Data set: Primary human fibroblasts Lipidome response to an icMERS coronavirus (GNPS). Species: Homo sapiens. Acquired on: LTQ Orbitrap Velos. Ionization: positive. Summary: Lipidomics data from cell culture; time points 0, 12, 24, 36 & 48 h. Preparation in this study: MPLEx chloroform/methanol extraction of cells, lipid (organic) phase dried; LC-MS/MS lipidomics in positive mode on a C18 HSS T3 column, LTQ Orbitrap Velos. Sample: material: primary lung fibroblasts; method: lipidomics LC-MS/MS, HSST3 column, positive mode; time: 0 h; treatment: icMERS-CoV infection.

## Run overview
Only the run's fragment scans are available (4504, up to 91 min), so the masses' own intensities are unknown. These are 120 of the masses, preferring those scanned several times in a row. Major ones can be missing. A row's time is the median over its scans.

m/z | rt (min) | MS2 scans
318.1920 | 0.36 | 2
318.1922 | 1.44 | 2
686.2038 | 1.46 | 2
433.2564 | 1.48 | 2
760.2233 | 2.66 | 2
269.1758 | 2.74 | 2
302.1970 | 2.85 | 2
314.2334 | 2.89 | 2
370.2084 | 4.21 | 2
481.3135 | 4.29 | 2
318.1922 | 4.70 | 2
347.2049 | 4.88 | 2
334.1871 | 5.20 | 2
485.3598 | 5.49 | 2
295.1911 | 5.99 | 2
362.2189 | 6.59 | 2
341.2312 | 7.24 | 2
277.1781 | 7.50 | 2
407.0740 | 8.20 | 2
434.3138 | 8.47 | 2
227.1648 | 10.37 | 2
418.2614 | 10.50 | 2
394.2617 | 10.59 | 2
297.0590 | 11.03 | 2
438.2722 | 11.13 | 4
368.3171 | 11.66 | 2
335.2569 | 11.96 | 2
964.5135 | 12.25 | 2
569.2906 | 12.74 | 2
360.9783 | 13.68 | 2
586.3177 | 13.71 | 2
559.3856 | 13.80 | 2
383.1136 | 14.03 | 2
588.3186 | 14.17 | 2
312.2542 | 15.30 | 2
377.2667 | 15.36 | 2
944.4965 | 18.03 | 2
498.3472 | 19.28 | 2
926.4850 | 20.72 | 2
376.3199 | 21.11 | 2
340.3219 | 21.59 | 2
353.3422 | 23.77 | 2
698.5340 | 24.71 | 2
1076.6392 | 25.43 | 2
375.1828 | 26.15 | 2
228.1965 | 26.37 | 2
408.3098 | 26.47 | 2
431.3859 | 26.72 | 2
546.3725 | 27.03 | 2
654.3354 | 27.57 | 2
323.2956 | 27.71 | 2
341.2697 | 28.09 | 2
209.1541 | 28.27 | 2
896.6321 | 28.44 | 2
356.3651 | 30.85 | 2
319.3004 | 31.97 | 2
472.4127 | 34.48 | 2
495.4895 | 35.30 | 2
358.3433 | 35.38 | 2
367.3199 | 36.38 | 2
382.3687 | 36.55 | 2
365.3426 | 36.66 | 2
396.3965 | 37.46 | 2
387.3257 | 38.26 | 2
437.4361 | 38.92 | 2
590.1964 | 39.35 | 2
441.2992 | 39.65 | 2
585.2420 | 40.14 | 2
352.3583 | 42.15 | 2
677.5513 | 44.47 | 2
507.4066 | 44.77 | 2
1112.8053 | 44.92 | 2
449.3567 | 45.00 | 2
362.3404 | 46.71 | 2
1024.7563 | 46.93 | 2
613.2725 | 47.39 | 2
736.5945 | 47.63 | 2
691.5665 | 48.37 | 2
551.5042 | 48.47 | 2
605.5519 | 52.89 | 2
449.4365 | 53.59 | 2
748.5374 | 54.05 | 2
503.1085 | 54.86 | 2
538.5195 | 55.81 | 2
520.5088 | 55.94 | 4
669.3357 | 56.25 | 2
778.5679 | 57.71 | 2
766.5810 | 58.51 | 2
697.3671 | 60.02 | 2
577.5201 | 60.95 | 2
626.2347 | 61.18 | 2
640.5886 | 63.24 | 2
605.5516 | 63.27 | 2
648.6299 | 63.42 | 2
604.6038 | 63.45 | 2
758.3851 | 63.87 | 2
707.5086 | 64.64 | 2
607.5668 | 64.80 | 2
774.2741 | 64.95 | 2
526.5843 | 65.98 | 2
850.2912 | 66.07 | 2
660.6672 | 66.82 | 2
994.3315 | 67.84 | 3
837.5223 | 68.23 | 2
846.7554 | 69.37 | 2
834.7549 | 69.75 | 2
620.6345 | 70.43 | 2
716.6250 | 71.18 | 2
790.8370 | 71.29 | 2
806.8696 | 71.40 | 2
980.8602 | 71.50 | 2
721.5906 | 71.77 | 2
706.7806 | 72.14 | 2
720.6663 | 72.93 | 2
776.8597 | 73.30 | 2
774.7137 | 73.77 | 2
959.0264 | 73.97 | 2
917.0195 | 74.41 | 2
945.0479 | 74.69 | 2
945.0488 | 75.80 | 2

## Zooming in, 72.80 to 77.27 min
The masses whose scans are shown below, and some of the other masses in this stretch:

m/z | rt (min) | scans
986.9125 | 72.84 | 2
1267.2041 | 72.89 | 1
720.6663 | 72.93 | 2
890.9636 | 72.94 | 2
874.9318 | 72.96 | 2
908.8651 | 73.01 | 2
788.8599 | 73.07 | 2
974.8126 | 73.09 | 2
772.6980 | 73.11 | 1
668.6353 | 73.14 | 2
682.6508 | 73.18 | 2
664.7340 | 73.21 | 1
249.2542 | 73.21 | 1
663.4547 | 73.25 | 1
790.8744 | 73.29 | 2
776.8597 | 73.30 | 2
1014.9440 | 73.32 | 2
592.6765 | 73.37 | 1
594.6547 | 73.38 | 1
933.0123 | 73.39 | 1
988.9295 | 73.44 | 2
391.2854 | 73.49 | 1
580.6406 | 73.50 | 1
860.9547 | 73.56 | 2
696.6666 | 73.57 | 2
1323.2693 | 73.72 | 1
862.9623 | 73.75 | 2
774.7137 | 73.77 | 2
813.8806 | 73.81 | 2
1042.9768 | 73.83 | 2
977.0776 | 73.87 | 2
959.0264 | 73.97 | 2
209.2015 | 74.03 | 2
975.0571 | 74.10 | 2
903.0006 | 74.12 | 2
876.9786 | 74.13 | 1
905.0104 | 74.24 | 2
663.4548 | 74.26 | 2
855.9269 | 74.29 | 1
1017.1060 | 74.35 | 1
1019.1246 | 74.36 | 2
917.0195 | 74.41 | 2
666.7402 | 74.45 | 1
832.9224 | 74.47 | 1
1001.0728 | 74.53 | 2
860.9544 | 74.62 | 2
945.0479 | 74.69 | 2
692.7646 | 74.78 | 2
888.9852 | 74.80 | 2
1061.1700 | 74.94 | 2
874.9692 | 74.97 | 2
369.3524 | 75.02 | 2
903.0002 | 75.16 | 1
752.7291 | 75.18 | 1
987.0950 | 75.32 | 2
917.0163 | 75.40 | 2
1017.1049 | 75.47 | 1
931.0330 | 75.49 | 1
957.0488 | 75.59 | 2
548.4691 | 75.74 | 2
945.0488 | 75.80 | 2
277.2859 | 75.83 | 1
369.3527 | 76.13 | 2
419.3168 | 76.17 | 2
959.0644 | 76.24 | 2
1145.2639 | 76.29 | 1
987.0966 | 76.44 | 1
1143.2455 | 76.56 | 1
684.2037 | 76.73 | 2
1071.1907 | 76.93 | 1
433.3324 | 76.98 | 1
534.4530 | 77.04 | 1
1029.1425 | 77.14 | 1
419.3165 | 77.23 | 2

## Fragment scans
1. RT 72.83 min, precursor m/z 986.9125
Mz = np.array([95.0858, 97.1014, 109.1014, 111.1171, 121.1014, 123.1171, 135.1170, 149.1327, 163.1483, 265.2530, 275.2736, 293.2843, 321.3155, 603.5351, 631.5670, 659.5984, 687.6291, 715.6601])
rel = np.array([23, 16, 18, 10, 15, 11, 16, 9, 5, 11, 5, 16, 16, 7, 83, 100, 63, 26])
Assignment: Lipid: TG 60:3 (C63H116O6, [M+NH4]+). Only the total of carbons and double bonds is known.
Fragment ions:
  95.0858 C7H11+
  97.1014 C7H13+
  109.1014 C8H13+
  111.1171 C8H15+
  121.1014 C9H13+
  123.1171 C9H15+
  135.1170 C10H15+
  149.1327 C11H17+
  163.1483 C12H19+
  265.2530 C18H33O+
  275.2736 C20H35+
  293.2843 C20H37O+
  321.3155 C22H41O+
  603.5351 C39H71O4+
  631.5670 C41H75O4+
  659.5984 C43H79O4+
  687.6291 C45H83O4+
  715.6601 C47H87O4+

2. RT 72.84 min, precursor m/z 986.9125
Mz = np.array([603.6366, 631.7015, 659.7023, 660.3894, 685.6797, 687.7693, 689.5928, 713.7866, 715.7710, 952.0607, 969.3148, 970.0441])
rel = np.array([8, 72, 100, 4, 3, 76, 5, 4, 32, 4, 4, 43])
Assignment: Tentative composition C63H120NO6+.

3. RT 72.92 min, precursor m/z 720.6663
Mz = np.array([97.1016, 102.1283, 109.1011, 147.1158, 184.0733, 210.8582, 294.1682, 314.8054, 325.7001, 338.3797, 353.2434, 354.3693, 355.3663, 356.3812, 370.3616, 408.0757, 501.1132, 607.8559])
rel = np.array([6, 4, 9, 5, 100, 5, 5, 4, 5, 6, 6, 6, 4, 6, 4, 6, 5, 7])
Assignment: By mass alone: 109.1011 C8H13+, 97.1016 C7H13+.

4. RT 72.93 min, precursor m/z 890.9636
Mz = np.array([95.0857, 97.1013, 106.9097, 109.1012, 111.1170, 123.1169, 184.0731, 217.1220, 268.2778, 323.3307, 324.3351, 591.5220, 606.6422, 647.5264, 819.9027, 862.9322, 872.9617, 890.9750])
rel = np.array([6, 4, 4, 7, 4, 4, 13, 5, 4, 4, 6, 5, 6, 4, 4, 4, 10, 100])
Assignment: Mass differences fit C2H4 to 862.9322. By mass alone: 123.1169 C9H15+, 111.1170 C8H15+, 109.1012 C8H13+, 97.1013 C7H13+, 95.0857 C7H11+.

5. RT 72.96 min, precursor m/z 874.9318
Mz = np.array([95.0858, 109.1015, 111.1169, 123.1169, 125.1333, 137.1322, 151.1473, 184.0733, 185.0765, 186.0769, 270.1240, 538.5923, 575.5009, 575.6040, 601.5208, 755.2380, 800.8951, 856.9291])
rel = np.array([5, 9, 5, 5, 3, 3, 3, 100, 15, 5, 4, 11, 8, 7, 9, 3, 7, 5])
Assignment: By mass alone: 111.1169 C8H15+, 109.1015 C8H13+, 95.0858 C7H11+.

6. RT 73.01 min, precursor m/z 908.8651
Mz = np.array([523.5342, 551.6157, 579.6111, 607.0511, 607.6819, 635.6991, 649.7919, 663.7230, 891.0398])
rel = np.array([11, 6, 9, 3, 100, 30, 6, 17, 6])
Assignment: Composition C57H114NO6+; not identified further.

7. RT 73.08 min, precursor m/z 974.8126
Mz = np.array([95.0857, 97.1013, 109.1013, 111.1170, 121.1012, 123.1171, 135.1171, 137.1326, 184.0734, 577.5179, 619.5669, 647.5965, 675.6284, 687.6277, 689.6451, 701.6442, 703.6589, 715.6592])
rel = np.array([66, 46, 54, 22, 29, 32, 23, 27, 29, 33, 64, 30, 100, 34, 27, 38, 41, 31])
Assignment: Tentative composition C63H108NO6+.
Fragment ions:
  95.0857 C7H11+
  97.1013 C7H13+
  109.1013 C8H13+
  111.1170 C8H15+
  121.1012 C9H13+
  123.1171 C9H15+
  135.1171 C10H15+
  137.1326 C10H17+
  577.5179 C37H69O4+
  619.5669 C40H75O4+
  647.5965 C42H79O4+
  675.6284 C44H83O4+
  687.6277 C45H83O4+
  689.6451 C45H85O4+
  701.6442 C46H85O4+
  703.6589 C46H87O4+
  715.6592 C47H87O4+

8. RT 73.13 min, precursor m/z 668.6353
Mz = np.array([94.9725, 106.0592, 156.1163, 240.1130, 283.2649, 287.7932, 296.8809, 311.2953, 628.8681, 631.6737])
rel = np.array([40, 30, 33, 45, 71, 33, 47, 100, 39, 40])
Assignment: A weak lead: CE 18:1, C45H78O2, [M+NH4]+.

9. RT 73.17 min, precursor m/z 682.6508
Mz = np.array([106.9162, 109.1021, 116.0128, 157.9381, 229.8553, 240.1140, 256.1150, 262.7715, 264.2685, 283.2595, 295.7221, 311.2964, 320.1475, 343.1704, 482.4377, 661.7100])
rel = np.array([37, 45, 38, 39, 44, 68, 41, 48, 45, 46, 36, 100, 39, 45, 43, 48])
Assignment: Tentative composition C46H84NO2+.

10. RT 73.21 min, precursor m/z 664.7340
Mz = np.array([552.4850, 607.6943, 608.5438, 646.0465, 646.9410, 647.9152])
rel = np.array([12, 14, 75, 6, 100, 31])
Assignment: Reads as inorganic or metal-containing ion. A better scan would help confirm this.

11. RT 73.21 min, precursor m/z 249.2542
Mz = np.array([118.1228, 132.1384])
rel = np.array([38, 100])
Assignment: By mass alone: 132.1384 C7H18NO+, 118.1228 C6H16NO+.

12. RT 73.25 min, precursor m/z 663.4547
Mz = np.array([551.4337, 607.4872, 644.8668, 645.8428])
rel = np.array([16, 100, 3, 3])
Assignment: Tentative composition C42H64O4P+. A better scan would help confirm this. Much of the strong signal is not assigned to this ion.

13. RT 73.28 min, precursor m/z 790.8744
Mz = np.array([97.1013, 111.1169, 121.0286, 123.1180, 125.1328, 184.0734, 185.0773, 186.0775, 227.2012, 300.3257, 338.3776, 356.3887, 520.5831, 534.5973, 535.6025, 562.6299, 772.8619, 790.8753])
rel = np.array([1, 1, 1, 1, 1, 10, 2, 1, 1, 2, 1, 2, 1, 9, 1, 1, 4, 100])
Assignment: Mass differences fit H2O to 772.8619. By mass alone: 125.1328 C9H17+, 111.1169 C8H15+, 97.1013 C7H13+.

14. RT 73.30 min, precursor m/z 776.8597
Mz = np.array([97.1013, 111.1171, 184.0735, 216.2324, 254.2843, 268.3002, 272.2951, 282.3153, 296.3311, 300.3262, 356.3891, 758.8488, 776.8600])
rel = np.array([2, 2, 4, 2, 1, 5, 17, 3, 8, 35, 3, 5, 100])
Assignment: Mass differences fit H2O to 758.8488. By mass alone: 111.1171 C8H15+, 97.1013 C7H13+.

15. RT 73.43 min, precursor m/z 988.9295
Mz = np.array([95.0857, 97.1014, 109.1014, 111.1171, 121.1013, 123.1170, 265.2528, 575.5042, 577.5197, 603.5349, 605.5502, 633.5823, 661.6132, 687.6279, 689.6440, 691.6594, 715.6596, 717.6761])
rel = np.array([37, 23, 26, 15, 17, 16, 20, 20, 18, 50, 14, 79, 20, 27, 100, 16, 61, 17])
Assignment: [M+NH4]+ of TG 60:2, C63H118O6 (rule-based lipid annotation).
Fragment ions:
  95.0857 C7H11+
  97.1014 C7H13+
  109.1014 C8H13+
  111.1171 C8H15+
  121.1013 C9H13+
  123.1170 C9H15+
  265.2528 C18H33O+
  575.5042 C37H67O4+
  577.5197 C37H69O4+
  603.5349 C39H71O4+
  605.5502 C39H73O4+
  633.5823 C41H77O4+
  661.6132 C43H81O4+
  687.6279 C45H83O4+
  689.6440 C45H85O4+
  691.6594 C45H87O4+
  715.6596 C47H87O4+
  717.6761 C47H89O4+

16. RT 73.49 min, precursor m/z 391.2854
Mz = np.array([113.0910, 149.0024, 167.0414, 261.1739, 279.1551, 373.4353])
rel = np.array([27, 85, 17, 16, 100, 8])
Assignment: Tentative composition C24H39O4+. A better scan would help confirm this. Much of the strong signal is not assigned to this ion.

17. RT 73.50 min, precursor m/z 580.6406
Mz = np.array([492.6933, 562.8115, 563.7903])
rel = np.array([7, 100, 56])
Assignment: Tentative composition C39H82NO+.

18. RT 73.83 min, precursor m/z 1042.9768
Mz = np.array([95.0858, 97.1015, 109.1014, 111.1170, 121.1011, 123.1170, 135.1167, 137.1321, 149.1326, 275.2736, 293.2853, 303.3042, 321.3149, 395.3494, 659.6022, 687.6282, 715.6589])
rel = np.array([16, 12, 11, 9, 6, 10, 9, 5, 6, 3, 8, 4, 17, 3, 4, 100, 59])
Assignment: Ion C67H128NO6+, likely [M+NH4]+ of C67H124O6; structure open. Class: Glycerolipids.
Fragment ions:
  95.0858 C7H11+
  97.1015 C7H13+
  109.1014 C8H13+
  111.1170 C8H15+
  121.1011 C9H13+
  123.1170 C9H15+
  135.1167 C10H15+
  137.1321 C10H17+
  149.1326 C11H17+
  293.2853 C20H37O+
  321.3149 C22H41O+
  687.6282 C45H83O4+
  715.6589 C47H87O4+

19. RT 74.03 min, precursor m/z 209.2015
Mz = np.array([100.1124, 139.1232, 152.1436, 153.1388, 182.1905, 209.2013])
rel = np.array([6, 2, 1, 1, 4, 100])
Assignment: Ion C13H25N2+, likely [M+H]+ of C13H24N2; structure open.
Fragment ions:
  100.1124 C6H14N+
  139.1232 C8H15N2+
  152.1436 C10H18N+
  153.1388 C9H17N2+
  182.1905 C12H24N+
  209.2013 C13H25N2+ (precursor)

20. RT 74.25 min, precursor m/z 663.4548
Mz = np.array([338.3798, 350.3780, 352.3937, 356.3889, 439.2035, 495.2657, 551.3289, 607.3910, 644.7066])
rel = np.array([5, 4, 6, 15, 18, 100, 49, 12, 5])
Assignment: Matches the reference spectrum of Tris(2,4-di-tert-butylphenyl)phosphate. Formula C42H63O4P, ion [M+H]+, structure CC(C)(C)c1ccc(OP(=O)(Oc2ccc(C(C)(C)C)cc2C(C)(C)C)Oc2ccc(C(C)(C)C)cc2C(C)(C)C)c(C(C)(C)C)c1. Class: Organic acids and derivatives > Organic phosphoric acids and derivatives.
Fragment ions:
  439.2035 C26H32O4P+
  495.2657 C30H40O4P+
  551.3289 C34H48O4P+
  607.3910 C38H56O4P+

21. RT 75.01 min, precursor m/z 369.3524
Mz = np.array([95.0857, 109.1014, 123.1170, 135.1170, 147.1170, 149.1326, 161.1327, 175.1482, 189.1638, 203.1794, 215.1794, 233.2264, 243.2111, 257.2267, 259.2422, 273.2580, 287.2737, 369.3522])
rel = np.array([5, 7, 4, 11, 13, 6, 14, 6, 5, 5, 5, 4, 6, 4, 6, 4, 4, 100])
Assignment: Composition C27H45+; not identified further. Class: Steroids and steroid derivatives.
Fragment ions:
  95.0857 C7H11+
  109.1014 C8H13+
  123.1170 C9H15+
  135.1170 C10H15+
  147.1170 C11H15+
  149.1326 C11H17+
  161.1327 C12H17+
  175.1482 C13H19+
  189.1638 C14H21+
  203.1794 C15H23+
  215.1794 C16H23+
  233.2264 C17H29+
  243.2111 C18H27+
  257.2267 C19H29+
  259.2422 C19H31+
  273.2580 C20H33+
  287.2737 C21H35+
  369.3522 C27H45+ (precursor)

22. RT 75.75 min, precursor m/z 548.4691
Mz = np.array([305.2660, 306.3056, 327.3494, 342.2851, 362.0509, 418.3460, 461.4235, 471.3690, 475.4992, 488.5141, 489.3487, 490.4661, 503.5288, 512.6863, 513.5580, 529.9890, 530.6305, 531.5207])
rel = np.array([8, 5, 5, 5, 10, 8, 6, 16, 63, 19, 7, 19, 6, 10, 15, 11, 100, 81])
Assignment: Tentative composition C34H62NO4+. A better scan would help confirm this. Much of the strong signal is not assigned to this ion.

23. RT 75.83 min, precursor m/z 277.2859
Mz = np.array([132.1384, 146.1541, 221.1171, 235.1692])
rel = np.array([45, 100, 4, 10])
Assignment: By mass alone: 146.1541 C8H20NO+, 132.1384 C7H18NO+.

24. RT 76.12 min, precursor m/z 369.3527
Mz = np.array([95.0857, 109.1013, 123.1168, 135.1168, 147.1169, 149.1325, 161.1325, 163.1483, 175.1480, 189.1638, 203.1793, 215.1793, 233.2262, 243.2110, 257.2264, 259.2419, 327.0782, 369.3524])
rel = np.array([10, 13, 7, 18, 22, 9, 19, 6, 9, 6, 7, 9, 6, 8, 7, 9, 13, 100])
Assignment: Composition C27H45+; not identified further. Class: Steroids and steroid derivatives.
Fragment ions:
  95.0857 C7H11+
  109.1013 C8H13+
  123.1168 C9H15+
  135.1168 C10H15+
  147.1169 C11H15+
  149.1325 C11H17+
  161.1325 C12H17+
  163.1483 C12H19+
  175.1480 C13H19+
  189.1638 C14H21+
  203.1793 C15H23+
  215.1793 C16H23+
  233.2262 C17H29+
  243.2110 C18H27+
  257.2264 C19H29+
  259.2419 C19H31+
  369.3524 C27H45+ (precursor)

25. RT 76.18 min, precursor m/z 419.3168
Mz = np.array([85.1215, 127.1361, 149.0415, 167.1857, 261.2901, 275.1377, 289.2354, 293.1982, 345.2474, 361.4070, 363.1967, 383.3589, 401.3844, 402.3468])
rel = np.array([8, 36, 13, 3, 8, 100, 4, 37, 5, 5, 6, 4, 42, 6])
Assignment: Tentative composition C26H43O4+. A better scan would help confirm this. Much of the strong signal is not assigned to this ion.

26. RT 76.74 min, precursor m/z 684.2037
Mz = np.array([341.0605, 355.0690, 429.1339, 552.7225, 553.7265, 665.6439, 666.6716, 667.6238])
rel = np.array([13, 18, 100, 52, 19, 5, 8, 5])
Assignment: Reads as siloxane background ion. A better scan would help confirm this.

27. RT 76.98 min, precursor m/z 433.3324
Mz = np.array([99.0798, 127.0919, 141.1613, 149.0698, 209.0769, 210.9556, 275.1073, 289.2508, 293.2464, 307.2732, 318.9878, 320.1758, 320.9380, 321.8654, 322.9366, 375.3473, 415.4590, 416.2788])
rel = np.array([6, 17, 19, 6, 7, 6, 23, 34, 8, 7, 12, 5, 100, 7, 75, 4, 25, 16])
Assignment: Tentative composition C27H45O4+. Much of the strong signal is not assigned to this ion.

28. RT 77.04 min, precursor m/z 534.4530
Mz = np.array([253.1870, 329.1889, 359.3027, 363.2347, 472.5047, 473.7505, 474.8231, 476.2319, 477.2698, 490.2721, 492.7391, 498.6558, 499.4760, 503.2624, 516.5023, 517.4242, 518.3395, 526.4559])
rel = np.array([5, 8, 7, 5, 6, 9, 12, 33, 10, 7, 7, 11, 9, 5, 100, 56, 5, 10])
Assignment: Tentative composition C33H60NO4+.

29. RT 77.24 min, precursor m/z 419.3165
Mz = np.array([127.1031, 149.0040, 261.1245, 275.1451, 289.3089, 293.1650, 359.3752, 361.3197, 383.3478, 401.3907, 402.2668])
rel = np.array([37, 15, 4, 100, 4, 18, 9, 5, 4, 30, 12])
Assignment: Tentative composition C26H43O4+. A better scan would help confirm this. Much of the strong signal is not assigned to this ion.

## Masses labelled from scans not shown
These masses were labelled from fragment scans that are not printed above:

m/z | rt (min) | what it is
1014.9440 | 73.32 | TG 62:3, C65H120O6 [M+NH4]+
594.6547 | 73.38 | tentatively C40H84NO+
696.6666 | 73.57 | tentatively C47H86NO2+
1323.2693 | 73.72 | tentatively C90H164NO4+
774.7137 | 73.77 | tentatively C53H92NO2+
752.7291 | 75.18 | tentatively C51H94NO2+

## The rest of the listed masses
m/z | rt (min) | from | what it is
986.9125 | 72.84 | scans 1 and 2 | TG 60:3, C63H116O6 [M+NH4]+
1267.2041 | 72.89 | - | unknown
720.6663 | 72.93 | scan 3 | unknown
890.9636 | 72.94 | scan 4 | unknown
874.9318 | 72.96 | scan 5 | unknown
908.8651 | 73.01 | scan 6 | probably C57H114NO6+
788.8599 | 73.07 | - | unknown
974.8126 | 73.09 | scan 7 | tentatively C63H108NO6+
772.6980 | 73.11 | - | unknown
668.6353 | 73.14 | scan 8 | tentatively CE 18:1, C45H78O2 [M+NH4]+
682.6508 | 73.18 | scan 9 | tentatively C46H84NO2+
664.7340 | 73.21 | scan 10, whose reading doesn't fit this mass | unknown
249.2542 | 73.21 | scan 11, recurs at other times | unknown (perhaps background, or a peak's tail)
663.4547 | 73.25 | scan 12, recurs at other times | tentatively C42H64O4P+ (the spectrum may be mixed) (perhaps background, or a peak's tail)
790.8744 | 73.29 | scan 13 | unknown
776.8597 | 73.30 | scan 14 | unknown
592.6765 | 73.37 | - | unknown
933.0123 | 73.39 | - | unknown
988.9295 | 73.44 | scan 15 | TG 60:2, C63H118O6 [M+NH4]+
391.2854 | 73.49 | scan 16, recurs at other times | tentatively C24H39O4+ (the spectrum may be mixed) (perhaps background, or a peak's tail)
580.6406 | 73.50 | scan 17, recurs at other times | tentatively C39H82NO+ (perhaps background, or a peak's tail)
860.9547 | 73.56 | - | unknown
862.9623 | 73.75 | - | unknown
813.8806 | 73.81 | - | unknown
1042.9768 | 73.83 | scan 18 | probably C67H124O6 [M+NH4]+
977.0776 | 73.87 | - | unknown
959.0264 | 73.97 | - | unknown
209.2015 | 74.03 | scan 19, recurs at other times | probably C13H24N2 [M+H]+ (perhaps background, or a peak's tail)
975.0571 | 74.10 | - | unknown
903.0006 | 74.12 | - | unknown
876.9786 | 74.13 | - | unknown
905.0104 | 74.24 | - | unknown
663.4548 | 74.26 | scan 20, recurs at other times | putatively Tris(2,4-di-tert-butylphenyl)phosphate, C42H63O4P [M+H]+, usually a lab contaminant (perhaps background, or a peak's tail)
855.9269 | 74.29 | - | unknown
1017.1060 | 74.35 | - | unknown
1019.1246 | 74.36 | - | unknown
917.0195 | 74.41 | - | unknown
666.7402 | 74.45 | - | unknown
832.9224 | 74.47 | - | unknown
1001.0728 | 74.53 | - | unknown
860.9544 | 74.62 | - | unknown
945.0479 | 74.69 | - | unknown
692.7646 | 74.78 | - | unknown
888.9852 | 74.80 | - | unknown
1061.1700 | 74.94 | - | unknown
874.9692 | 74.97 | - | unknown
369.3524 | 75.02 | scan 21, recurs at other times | C27H45+ (perhaps background, or a peak's tail)
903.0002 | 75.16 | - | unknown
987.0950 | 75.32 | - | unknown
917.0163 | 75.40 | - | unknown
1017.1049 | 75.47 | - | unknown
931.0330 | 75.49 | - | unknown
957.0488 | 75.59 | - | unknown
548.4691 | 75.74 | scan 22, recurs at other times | tentatively C34H62NO4+ (the spectrum may be mixed) (perhaps background, or a peak's tail)
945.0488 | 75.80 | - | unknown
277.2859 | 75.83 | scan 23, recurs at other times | unknown (perhaps background, or a peak's tail)
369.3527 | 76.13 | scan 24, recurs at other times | C27H45+ (perhaps background, or a peak's tail)
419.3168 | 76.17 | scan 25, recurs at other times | tentatively C26H43O4+ (the spectrum may be mixed) (perhaps background, or a peak's tail)
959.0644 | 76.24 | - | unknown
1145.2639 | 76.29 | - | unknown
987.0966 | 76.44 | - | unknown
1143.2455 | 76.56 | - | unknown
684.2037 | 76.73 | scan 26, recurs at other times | probably a siloxane background ion (perhaps background, or a peak's tail)
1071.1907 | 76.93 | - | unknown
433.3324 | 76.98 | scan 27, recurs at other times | tentatively C27H45O4+ (the spectrum may be mixed) (perhaps background, or a peak's tail)
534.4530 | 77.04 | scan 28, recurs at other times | tentatively C33H60NO4+ (perhaps background, or a peak's tail)
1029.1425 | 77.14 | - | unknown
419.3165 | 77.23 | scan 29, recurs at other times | tentatively C26H43O4+ (the spectrum may be mixed) (perhaps background, or a peak's tail)